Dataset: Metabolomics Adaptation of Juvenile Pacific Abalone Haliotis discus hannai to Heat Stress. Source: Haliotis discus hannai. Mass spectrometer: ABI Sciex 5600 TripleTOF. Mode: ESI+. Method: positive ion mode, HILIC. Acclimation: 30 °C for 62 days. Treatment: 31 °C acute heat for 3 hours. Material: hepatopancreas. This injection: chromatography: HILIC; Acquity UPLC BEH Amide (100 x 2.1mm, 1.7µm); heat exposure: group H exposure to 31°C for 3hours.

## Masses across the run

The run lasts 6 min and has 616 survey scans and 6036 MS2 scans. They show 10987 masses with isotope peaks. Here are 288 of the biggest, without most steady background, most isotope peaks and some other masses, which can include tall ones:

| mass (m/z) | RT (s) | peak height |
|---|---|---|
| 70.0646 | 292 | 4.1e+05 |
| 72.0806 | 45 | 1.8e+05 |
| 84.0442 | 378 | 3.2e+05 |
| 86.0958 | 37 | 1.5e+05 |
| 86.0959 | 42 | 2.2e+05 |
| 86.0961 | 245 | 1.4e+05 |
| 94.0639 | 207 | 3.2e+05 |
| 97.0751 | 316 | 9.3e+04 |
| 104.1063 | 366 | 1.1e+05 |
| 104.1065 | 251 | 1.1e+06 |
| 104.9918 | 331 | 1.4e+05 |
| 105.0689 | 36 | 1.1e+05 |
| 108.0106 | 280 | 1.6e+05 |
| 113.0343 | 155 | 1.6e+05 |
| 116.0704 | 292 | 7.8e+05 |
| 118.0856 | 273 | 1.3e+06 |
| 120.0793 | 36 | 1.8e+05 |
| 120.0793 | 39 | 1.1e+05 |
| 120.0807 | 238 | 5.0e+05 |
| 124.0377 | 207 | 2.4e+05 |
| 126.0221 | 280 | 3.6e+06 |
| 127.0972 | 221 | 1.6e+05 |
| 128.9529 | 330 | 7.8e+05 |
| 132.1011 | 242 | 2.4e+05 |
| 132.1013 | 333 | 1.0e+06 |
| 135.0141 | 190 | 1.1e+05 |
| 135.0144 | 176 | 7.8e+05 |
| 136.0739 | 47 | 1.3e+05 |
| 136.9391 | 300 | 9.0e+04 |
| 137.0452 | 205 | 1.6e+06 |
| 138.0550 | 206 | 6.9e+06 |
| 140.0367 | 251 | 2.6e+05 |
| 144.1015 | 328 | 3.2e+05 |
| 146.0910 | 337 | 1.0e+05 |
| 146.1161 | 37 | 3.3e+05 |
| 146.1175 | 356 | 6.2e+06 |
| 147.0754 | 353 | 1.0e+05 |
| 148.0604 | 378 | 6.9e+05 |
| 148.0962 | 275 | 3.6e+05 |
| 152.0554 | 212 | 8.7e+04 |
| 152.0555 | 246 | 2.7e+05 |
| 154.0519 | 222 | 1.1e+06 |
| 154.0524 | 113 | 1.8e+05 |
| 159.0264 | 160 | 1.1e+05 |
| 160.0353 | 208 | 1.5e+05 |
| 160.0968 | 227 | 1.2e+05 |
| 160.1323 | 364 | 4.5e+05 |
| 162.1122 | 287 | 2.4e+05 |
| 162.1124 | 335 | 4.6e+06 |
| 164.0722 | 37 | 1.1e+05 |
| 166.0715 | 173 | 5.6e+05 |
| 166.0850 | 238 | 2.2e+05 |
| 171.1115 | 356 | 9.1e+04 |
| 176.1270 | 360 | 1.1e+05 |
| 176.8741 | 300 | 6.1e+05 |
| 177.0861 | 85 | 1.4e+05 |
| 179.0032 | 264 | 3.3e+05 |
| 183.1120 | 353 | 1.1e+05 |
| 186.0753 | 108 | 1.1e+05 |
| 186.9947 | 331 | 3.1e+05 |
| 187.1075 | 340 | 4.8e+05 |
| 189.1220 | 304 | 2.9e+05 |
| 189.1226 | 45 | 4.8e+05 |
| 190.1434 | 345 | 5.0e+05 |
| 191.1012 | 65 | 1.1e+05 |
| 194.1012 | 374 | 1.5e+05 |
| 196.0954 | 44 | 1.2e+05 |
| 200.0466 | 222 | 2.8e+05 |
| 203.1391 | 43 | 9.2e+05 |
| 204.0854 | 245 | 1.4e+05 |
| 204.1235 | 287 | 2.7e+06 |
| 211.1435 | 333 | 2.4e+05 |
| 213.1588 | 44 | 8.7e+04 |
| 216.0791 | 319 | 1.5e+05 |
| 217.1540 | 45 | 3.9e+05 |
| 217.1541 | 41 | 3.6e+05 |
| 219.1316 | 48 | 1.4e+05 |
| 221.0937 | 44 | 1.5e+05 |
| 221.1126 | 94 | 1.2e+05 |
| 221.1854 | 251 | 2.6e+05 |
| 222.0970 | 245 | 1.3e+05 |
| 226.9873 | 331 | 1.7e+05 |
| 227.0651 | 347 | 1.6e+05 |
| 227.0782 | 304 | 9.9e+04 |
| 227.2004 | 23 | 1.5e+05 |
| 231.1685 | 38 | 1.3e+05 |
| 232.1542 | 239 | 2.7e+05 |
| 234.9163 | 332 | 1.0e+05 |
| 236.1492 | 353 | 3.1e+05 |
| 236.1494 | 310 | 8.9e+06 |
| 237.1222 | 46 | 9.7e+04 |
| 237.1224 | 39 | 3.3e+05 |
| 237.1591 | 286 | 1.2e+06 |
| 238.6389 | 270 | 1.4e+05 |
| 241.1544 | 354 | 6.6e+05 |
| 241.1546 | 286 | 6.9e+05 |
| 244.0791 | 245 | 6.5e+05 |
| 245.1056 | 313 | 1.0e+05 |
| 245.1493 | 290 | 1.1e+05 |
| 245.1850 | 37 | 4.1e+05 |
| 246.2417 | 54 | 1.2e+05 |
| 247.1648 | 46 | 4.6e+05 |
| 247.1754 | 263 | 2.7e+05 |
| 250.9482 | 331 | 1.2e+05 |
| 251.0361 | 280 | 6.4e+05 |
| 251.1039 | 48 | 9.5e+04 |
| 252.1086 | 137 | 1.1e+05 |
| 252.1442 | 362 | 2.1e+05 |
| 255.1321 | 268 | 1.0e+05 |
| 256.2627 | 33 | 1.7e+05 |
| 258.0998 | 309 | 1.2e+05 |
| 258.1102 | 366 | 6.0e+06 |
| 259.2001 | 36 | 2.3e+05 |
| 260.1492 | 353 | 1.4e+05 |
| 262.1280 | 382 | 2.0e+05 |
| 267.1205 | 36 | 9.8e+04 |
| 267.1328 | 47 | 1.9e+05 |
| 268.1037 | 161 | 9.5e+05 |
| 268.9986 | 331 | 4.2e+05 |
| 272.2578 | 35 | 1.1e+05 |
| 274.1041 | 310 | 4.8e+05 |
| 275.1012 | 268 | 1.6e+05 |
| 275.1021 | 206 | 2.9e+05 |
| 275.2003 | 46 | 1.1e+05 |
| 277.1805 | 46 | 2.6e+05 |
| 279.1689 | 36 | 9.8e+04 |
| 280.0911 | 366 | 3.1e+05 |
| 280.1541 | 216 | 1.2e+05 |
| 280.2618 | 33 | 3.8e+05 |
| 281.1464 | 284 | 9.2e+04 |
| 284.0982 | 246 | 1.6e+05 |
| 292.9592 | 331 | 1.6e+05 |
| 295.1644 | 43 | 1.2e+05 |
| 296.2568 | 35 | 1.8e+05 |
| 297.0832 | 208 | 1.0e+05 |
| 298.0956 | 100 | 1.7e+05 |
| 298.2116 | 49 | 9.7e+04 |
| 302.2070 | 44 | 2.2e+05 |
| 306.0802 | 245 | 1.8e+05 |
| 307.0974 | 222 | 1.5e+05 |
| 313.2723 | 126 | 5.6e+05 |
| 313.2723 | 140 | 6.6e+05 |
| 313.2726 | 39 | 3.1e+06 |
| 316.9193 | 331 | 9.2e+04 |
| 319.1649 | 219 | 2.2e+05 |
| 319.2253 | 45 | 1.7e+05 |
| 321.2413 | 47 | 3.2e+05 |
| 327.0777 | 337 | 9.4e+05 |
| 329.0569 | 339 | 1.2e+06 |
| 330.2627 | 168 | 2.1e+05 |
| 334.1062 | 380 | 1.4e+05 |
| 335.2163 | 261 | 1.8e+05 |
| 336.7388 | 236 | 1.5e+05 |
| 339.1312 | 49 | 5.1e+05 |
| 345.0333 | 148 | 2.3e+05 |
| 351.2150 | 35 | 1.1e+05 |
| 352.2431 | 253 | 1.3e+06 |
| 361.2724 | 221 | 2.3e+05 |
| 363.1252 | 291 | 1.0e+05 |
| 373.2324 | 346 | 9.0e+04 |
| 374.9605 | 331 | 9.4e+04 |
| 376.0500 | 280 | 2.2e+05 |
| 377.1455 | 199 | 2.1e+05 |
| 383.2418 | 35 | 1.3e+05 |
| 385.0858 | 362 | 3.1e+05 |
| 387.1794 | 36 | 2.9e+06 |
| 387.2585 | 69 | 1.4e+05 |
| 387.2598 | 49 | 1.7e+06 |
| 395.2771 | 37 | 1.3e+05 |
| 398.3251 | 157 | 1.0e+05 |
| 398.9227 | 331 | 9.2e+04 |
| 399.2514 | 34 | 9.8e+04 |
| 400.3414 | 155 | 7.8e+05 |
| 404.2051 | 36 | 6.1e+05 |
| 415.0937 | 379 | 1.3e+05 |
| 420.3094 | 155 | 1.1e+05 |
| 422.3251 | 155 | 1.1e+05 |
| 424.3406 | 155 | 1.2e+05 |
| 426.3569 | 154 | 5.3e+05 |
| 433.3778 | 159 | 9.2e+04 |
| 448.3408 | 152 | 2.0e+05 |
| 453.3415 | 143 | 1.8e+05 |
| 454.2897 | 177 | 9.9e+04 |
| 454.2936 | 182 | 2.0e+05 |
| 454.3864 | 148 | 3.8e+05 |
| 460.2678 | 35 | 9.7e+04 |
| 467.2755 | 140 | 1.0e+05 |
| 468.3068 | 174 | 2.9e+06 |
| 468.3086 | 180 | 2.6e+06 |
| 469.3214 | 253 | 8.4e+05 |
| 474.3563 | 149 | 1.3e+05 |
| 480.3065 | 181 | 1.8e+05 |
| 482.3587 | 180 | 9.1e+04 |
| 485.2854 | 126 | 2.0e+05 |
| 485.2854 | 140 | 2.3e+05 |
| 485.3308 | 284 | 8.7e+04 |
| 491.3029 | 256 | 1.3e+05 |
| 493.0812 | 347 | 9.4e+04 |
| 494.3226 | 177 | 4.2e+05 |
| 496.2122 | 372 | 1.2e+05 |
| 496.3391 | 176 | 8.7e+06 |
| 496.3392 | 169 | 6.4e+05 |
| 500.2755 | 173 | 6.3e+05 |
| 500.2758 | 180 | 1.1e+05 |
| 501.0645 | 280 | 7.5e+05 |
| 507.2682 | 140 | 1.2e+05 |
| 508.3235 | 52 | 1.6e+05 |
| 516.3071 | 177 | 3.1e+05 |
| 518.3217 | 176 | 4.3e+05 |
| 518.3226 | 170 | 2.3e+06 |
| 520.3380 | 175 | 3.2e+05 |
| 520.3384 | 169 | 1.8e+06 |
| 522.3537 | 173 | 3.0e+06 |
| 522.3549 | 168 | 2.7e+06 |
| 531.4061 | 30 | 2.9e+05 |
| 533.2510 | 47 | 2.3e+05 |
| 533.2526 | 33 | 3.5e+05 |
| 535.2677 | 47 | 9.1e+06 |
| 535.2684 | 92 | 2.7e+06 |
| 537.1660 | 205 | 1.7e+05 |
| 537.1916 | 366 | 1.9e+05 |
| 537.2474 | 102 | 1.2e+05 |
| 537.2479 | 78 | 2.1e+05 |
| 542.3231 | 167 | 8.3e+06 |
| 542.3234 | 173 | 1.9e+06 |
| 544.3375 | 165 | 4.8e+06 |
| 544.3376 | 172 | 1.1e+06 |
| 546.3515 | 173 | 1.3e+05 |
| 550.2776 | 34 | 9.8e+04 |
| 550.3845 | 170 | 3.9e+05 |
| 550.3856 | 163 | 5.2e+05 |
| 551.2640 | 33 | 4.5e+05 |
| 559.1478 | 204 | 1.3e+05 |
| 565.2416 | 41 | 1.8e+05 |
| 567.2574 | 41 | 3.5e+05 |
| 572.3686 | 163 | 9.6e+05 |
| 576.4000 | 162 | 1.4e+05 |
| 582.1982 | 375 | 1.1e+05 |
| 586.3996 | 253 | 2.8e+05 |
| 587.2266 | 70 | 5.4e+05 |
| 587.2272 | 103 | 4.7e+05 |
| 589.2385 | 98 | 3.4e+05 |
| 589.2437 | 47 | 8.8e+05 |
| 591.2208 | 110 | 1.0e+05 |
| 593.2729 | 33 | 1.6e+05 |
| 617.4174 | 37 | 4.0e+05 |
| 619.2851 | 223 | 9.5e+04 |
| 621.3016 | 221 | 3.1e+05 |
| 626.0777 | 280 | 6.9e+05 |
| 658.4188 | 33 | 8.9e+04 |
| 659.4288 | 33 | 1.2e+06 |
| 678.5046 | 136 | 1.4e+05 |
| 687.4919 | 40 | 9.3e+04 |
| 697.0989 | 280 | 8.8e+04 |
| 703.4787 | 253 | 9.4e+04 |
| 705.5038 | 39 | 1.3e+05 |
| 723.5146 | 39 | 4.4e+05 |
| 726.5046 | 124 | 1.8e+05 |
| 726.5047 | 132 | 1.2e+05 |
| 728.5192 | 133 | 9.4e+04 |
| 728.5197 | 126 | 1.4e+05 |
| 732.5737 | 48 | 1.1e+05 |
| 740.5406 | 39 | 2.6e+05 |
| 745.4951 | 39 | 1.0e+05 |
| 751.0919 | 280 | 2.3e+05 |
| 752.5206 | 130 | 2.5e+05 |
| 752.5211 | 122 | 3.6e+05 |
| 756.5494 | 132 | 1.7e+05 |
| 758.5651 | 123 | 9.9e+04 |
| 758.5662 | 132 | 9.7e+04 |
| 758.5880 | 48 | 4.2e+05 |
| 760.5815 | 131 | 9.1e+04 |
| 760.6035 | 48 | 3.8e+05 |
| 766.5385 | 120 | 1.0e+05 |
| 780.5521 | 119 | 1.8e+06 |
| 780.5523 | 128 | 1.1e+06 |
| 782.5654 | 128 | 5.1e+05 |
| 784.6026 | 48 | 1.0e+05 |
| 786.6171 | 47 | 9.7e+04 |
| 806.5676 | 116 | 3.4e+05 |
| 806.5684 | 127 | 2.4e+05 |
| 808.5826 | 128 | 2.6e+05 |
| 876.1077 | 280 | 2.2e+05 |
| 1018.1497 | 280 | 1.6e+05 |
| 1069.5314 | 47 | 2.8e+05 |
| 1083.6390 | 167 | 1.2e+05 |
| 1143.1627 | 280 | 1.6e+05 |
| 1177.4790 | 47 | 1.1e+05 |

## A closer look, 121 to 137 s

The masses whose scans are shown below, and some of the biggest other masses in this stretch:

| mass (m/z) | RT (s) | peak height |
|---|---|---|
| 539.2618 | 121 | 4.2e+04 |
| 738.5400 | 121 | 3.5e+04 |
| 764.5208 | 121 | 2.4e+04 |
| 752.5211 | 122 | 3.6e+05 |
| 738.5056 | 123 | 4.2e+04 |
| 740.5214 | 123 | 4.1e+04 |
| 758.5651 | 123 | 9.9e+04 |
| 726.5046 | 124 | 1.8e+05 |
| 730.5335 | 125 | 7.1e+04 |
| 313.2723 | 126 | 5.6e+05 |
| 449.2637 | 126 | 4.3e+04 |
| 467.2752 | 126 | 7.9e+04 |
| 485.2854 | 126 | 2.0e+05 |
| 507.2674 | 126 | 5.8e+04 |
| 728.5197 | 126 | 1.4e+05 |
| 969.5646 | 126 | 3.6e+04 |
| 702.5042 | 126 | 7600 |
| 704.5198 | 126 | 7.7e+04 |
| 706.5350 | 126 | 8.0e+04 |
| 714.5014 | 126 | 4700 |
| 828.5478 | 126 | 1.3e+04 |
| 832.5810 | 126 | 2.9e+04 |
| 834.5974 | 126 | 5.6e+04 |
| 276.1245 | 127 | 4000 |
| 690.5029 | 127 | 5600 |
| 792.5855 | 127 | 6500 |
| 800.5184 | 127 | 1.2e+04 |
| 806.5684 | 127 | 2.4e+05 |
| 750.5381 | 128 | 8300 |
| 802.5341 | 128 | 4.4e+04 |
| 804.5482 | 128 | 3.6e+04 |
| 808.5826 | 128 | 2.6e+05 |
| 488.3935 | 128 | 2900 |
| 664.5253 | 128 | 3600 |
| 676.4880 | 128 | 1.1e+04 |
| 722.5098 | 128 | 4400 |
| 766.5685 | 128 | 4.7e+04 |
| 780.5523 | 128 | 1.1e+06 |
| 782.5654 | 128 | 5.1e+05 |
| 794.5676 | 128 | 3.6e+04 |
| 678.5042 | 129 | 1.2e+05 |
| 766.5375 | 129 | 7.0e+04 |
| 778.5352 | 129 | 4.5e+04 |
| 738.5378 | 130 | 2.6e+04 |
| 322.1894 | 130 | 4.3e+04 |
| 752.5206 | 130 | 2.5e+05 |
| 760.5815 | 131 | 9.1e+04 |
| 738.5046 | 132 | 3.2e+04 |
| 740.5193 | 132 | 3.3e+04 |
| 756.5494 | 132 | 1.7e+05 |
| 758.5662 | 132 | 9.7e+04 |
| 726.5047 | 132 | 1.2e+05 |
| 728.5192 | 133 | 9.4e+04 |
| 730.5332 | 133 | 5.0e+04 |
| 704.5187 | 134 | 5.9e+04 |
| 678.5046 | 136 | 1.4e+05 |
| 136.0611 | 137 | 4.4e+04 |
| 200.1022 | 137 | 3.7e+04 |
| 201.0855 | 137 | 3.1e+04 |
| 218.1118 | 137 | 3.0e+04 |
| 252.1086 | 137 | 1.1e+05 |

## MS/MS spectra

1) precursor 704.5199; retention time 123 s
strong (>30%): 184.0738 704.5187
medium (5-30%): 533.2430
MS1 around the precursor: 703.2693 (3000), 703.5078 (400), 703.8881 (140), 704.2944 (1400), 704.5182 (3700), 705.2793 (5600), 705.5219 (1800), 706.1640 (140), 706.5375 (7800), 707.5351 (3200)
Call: phosphatidylcholine; PC 30:1; C38H74NO8P; [M+H]+.
Peak assignments: m/z 184.0738 C5H15NO4P+

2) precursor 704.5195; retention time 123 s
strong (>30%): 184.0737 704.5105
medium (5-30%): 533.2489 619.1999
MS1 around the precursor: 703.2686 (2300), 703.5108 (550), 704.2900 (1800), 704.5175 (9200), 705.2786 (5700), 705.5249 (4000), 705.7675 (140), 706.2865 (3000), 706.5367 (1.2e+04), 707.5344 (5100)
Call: phosphatidylcholine; PC 30:1; C38H74NO8P; [M+H]+.
Peak assignments: m/z 184.0737 C5H15NO4P+

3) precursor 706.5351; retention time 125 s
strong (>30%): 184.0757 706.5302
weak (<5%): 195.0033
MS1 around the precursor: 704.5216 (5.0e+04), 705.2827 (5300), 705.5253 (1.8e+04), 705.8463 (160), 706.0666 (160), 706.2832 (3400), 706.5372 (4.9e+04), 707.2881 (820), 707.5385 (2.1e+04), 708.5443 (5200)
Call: Level 3: PC 30:0 | C38H76NO8P | [M+H]+.

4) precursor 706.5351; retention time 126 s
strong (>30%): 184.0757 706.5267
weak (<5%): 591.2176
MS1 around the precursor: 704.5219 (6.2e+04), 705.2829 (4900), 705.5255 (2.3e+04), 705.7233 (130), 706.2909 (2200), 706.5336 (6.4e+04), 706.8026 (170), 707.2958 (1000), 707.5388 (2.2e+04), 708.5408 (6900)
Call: PC 30:0, C38H76NO8P, [M+H]+; phosphatidylcholine by its class-specific fragments.

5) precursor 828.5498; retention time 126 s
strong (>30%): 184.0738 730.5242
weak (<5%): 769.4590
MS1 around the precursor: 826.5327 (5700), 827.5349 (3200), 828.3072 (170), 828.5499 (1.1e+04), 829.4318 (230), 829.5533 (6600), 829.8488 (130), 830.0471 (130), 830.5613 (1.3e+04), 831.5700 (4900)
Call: Tentative composition C46H80NNaO8P+. Another ion of the same compound would help confirm this. Confidence 0.81.

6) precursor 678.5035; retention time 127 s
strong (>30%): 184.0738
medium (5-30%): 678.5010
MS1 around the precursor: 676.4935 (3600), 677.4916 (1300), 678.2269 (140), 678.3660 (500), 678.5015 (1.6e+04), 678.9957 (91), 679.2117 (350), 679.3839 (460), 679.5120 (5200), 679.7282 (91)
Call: Ion C36H73NO8P+, likely [M+H]+ of C36H72NO8P; structure open. Confidence 1.00. Class: Glycerophospholipids.
Peak assignments: m/z 184.0738 C5H15NO4P+

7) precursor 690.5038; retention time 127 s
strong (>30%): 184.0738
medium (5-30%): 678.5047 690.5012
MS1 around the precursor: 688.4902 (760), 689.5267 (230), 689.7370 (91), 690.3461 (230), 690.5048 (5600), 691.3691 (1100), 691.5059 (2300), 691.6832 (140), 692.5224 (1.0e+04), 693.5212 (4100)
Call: [M+H]+ of PC 29:1, C37H72NO8P (rule-based lipid annotation). Sum composition; the individual chains are not resolved.
Peak assignments: m/z 184.0738 C5H15NO4P+

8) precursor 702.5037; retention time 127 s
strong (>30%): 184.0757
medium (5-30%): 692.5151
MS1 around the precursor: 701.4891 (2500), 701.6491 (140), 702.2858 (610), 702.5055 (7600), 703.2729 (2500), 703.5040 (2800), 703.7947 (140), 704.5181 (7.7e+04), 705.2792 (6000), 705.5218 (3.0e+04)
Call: Lipid: PC 30:2 (C38H72NO8P, [M+H]+).

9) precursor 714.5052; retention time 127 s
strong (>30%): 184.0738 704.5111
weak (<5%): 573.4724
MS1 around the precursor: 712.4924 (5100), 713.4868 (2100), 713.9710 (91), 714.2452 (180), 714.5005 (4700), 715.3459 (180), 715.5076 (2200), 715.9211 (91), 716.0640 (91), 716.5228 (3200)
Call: Tentative composition C37H74NNaO8P+. Another ion of the same compound would help confirm this. Confidence 0.86.

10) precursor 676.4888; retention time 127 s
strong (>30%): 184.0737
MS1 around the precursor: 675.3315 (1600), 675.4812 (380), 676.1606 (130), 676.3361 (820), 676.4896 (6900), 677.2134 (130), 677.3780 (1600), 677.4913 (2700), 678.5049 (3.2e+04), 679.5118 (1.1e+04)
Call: Lipid: PC 28:1 (C36H70NO8P, [M+H]+). Only the total of carbons and double bonds is known.
Peak assignments: m/z 184.0737 C5H15NO4P+

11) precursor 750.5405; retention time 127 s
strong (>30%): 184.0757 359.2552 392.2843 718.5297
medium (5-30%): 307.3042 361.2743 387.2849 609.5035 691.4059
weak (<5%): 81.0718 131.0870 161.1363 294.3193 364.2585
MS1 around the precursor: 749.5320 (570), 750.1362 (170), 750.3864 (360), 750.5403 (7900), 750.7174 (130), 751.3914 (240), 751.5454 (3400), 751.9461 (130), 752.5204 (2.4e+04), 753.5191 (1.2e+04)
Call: Composition C43H77NO7P+; not identified further. Confidence 0.99. Class: Glycerophospholipids.
Peak assignments: m/z 81.0718 C6H9+; m/z 131.0870 C10H11+; m/z 294.3193 C20H40N+; m/z 307.3042 C21H39O+; m/z 361.2743 C23H37O3+; m/z 392.2843 C23H38NO4+; m/z 609.5035 C37H70O4P+ (loss of C6H7NO3); m/z 718.5297 C42H73NO6P+ (loss of CH4O)

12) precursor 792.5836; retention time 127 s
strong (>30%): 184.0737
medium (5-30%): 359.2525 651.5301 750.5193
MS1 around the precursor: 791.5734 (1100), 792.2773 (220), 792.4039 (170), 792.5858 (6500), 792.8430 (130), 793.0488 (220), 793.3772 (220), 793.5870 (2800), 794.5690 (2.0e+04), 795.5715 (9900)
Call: ether phosphatidylcholine; PC O-38:6; C46H82NO7P; [M+H]+.
Peak assignments: m/z 184.0737 C5H15NO4P+

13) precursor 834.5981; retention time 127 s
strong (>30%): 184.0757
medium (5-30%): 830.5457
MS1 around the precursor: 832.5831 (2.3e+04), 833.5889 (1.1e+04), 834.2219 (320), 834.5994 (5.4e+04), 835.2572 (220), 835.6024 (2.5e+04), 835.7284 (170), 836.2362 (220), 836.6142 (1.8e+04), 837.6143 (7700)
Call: Ion C48H85NO8P+, likely [M+H]+ of C48H84NO8P; structure open. Confidence 0.84. Class: Glycerophospholipids.

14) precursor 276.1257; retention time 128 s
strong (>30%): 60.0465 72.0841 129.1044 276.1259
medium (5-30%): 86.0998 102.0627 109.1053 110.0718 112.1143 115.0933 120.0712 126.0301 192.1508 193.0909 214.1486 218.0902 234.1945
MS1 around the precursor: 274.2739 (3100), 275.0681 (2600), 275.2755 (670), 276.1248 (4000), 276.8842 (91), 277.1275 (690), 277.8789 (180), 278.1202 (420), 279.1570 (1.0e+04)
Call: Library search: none. No formula scored well. Small ions: 129.1044 C6H13N2O+, 112.1143 C7H14N+.

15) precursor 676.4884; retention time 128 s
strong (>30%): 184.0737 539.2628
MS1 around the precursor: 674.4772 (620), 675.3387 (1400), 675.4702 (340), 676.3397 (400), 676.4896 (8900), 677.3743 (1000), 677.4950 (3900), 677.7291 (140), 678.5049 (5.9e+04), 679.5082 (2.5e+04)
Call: PC 28:1, C36H70NO8P, [M+H]+; phosphatidylcholine by its class-specific fragments.
Peak assignments: m/z 184.0737 C5H15NO4P+

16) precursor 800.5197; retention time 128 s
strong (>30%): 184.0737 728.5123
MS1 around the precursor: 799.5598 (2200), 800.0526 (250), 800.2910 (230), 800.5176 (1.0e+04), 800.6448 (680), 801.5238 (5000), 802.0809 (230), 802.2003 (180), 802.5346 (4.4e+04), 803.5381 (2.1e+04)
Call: Ion C46H75NO8P+, likely [M+H]+ of C46H74NO8P; structure open. Confidence 0.91.
Peak assignments: m/z 184.0737 C5H15NO4P+

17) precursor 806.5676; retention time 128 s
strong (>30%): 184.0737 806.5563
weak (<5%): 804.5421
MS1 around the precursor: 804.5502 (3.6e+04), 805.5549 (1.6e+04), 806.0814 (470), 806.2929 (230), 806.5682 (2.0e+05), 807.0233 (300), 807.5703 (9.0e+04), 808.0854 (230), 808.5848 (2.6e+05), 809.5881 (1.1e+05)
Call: Ion C46H81NO8P+, likely [M+H]+ of C46H80NO8P; structure open. Confidence 0.82.
Peak assignments: m/z 184.0737 C5H15NO4P+

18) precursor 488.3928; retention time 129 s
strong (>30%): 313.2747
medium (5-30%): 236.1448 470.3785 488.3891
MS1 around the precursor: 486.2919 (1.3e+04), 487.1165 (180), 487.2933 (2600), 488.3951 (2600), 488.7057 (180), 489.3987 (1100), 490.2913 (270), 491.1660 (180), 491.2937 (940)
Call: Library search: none. Formula candidates: C27H54NO6+, score 0.92. If right, neutral C27H53NO6, [M+H]+.

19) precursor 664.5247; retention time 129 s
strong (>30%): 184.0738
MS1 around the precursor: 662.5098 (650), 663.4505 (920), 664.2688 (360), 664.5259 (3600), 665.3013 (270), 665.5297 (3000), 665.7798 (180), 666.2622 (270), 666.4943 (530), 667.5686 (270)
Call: Level 3: PC O-28:0 | C36H74NO7P | [M+H]+.
Peak assignments: m/z 184.0738 C5H15NO4P+

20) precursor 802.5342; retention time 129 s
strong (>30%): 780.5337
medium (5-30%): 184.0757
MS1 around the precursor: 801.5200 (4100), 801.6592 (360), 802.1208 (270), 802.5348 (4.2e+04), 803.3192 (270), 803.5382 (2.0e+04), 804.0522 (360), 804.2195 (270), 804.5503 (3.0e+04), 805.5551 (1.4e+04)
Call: Tentative composition C46H77NO8P+. Some main peaks are unassigned, so the spectrum may be mixed.

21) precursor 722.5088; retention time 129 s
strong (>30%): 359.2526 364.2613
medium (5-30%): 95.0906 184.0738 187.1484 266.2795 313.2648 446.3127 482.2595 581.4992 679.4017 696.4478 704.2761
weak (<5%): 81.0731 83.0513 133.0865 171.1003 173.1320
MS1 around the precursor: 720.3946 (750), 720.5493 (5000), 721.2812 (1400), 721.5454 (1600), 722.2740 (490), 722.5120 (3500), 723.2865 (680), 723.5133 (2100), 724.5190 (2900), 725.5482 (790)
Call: Tentative composition C41H73NO7P+. Confidence 0.83.
Peak assignments: m/z 83.0513 C5H7O+; m/z 184.0738 C5H15NO4P+; m/z 187.1484 C14H19+; m/z 364.2613 C18H39NO4P+; m/z 581.4992 C39H65O3+ (loss of C2H8NO4P)

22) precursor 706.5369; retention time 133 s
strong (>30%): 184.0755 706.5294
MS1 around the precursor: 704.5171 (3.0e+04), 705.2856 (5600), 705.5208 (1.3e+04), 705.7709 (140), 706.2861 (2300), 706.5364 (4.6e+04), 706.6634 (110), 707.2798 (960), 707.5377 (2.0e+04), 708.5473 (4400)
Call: [M+H]+ of PC 30:0, C38H76NO8P (rule-based lipid annotation).

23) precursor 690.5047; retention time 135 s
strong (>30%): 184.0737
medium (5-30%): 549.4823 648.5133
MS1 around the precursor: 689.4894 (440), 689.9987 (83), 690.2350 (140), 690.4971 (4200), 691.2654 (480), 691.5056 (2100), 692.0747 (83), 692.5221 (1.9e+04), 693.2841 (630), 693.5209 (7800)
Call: Composition C37H73NO8P+; not identified further. Confidence 0.99.
Peak assignments: m/z 184.0737 C5H15NO4P+

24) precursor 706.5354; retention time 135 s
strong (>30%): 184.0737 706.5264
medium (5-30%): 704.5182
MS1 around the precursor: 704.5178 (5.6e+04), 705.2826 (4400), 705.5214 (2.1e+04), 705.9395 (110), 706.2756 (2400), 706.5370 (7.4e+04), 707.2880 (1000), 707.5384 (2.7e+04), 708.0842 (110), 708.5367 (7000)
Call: phosphatidylcholine; PC 30:0; C38H76NO8P; [M+H]+.
Peak assignments: m/z 184.0737 C5H15NO4P+

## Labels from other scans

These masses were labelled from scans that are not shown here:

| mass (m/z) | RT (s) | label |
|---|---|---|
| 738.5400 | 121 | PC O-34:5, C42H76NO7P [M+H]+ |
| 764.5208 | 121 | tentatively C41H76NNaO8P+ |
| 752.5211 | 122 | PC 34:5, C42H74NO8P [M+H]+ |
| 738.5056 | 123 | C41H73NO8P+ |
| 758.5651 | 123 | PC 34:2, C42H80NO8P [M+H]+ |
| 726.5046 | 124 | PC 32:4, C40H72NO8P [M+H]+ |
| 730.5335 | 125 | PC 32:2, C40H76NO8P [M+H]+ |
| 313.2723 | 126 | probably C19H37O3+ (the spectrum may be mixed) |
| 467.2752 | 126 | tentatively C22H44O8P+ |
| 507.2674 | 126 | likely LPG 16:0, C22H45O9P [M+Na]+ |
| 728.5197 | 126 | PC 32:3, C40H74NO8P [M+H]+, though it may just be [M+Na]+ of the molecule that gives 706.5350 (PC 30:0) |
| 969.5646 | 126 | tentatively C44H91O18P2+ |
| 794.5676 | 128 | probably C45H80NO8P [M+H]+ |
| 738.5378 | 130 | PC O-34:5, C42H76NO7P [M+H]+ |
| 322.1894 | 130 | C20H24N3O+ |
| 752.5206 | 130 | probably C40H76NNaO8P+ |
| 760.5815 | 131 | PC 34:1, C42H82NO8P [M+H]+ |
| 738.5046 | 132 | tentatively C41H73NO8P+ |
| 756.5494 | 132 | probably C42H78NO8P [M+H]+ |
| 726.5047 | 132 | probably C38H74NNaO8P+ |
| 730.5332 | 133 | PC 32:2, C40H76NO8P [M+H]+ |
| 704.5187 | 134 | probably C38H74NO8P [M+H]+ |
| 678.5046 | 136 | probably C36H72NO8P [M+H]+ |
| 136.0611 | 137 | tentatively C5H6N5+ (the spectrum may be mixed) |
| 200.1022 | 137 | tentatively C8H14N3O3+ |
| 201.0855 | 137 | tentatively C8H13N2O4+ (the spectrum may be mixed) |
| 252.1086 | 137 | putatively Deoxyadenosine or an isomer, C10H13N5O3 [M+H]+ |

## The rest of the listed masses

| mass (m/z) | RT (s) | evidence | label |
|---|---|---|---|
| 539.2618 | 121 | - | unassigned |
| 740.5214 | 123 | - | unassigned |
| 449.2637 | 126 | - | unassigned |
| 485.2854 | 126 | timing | probably [M+H]+ of the molecule that gives 507.2674 (likely LPG 16:0) |
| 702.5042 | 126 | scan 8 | PC 30:2, C38H72NO8P [M+H]+ |
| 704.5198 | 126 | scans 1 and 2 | PC 30:1, C38H74NO8P [M+H]+ |
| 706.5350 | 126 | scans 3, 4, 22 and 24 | PC 30:0, C38H76NO8P [M+H]+ |
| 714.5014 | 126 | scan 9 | tentatively C37H74NNaO8P+ |
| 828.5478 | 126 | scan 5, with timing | probably [M+Na]+ of the molecule that gives 806.5684 (C46H80NO8P) |
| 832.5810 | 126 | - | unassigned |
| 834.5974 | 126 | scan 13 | probably C48H84NO8P [M+H]+ |
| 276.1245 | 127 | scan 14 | unassigned |
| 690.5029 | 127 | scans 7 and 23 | PC 29:1, C37H72NO8P [M+H]+ |
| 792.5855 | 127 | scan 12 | PC O-38:6, C46H82NO7P [M+H]+ |
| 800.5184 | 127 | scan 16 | probably C46H74NO8P [M+H]+ |
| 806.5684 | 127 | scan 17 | probably C46H80NO8P [M+H]+ |
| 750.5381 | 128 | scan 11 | C43H77NO7P+ |
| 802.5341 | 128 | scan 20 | tentatively C46H77NO8P+ (the spectrum may be mixed) |
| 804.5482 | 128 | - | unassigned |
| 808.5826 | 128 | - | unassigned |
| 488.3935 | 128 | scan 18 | unassigned |
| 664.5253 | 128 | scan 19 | PC O-28:0, C36H74NO7P [M+H]+ |
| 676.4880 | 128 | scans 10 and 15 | PC 28:1, C36H70NO8P [M+H]+ |
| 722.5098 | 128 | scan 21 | tentatively C41H73NO7P+ |
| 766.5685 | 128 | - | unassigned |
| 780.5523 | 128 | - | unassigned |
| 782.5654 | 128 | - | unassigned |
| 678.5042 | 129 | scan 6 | probably C36H72NO8P [M+H]+ |
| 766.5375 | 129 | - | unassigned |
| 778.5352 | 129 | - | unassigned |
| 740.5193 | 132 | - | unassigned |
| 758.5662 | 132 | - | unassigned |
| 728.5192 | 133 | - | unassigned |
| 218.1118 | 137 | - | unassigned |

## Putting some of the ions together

- At 126 s, 2 masses probably come from one molecule, likely LPG 16:0 (C22H45O9P): 507.2674 [M+Na]+ and 485.2854 [M+H]+.
- At 127 s, 2 masses probably come from one molecule, C46H80NO8P: 806.5684 [M+H]+ and 828.5478 [M+Na]+.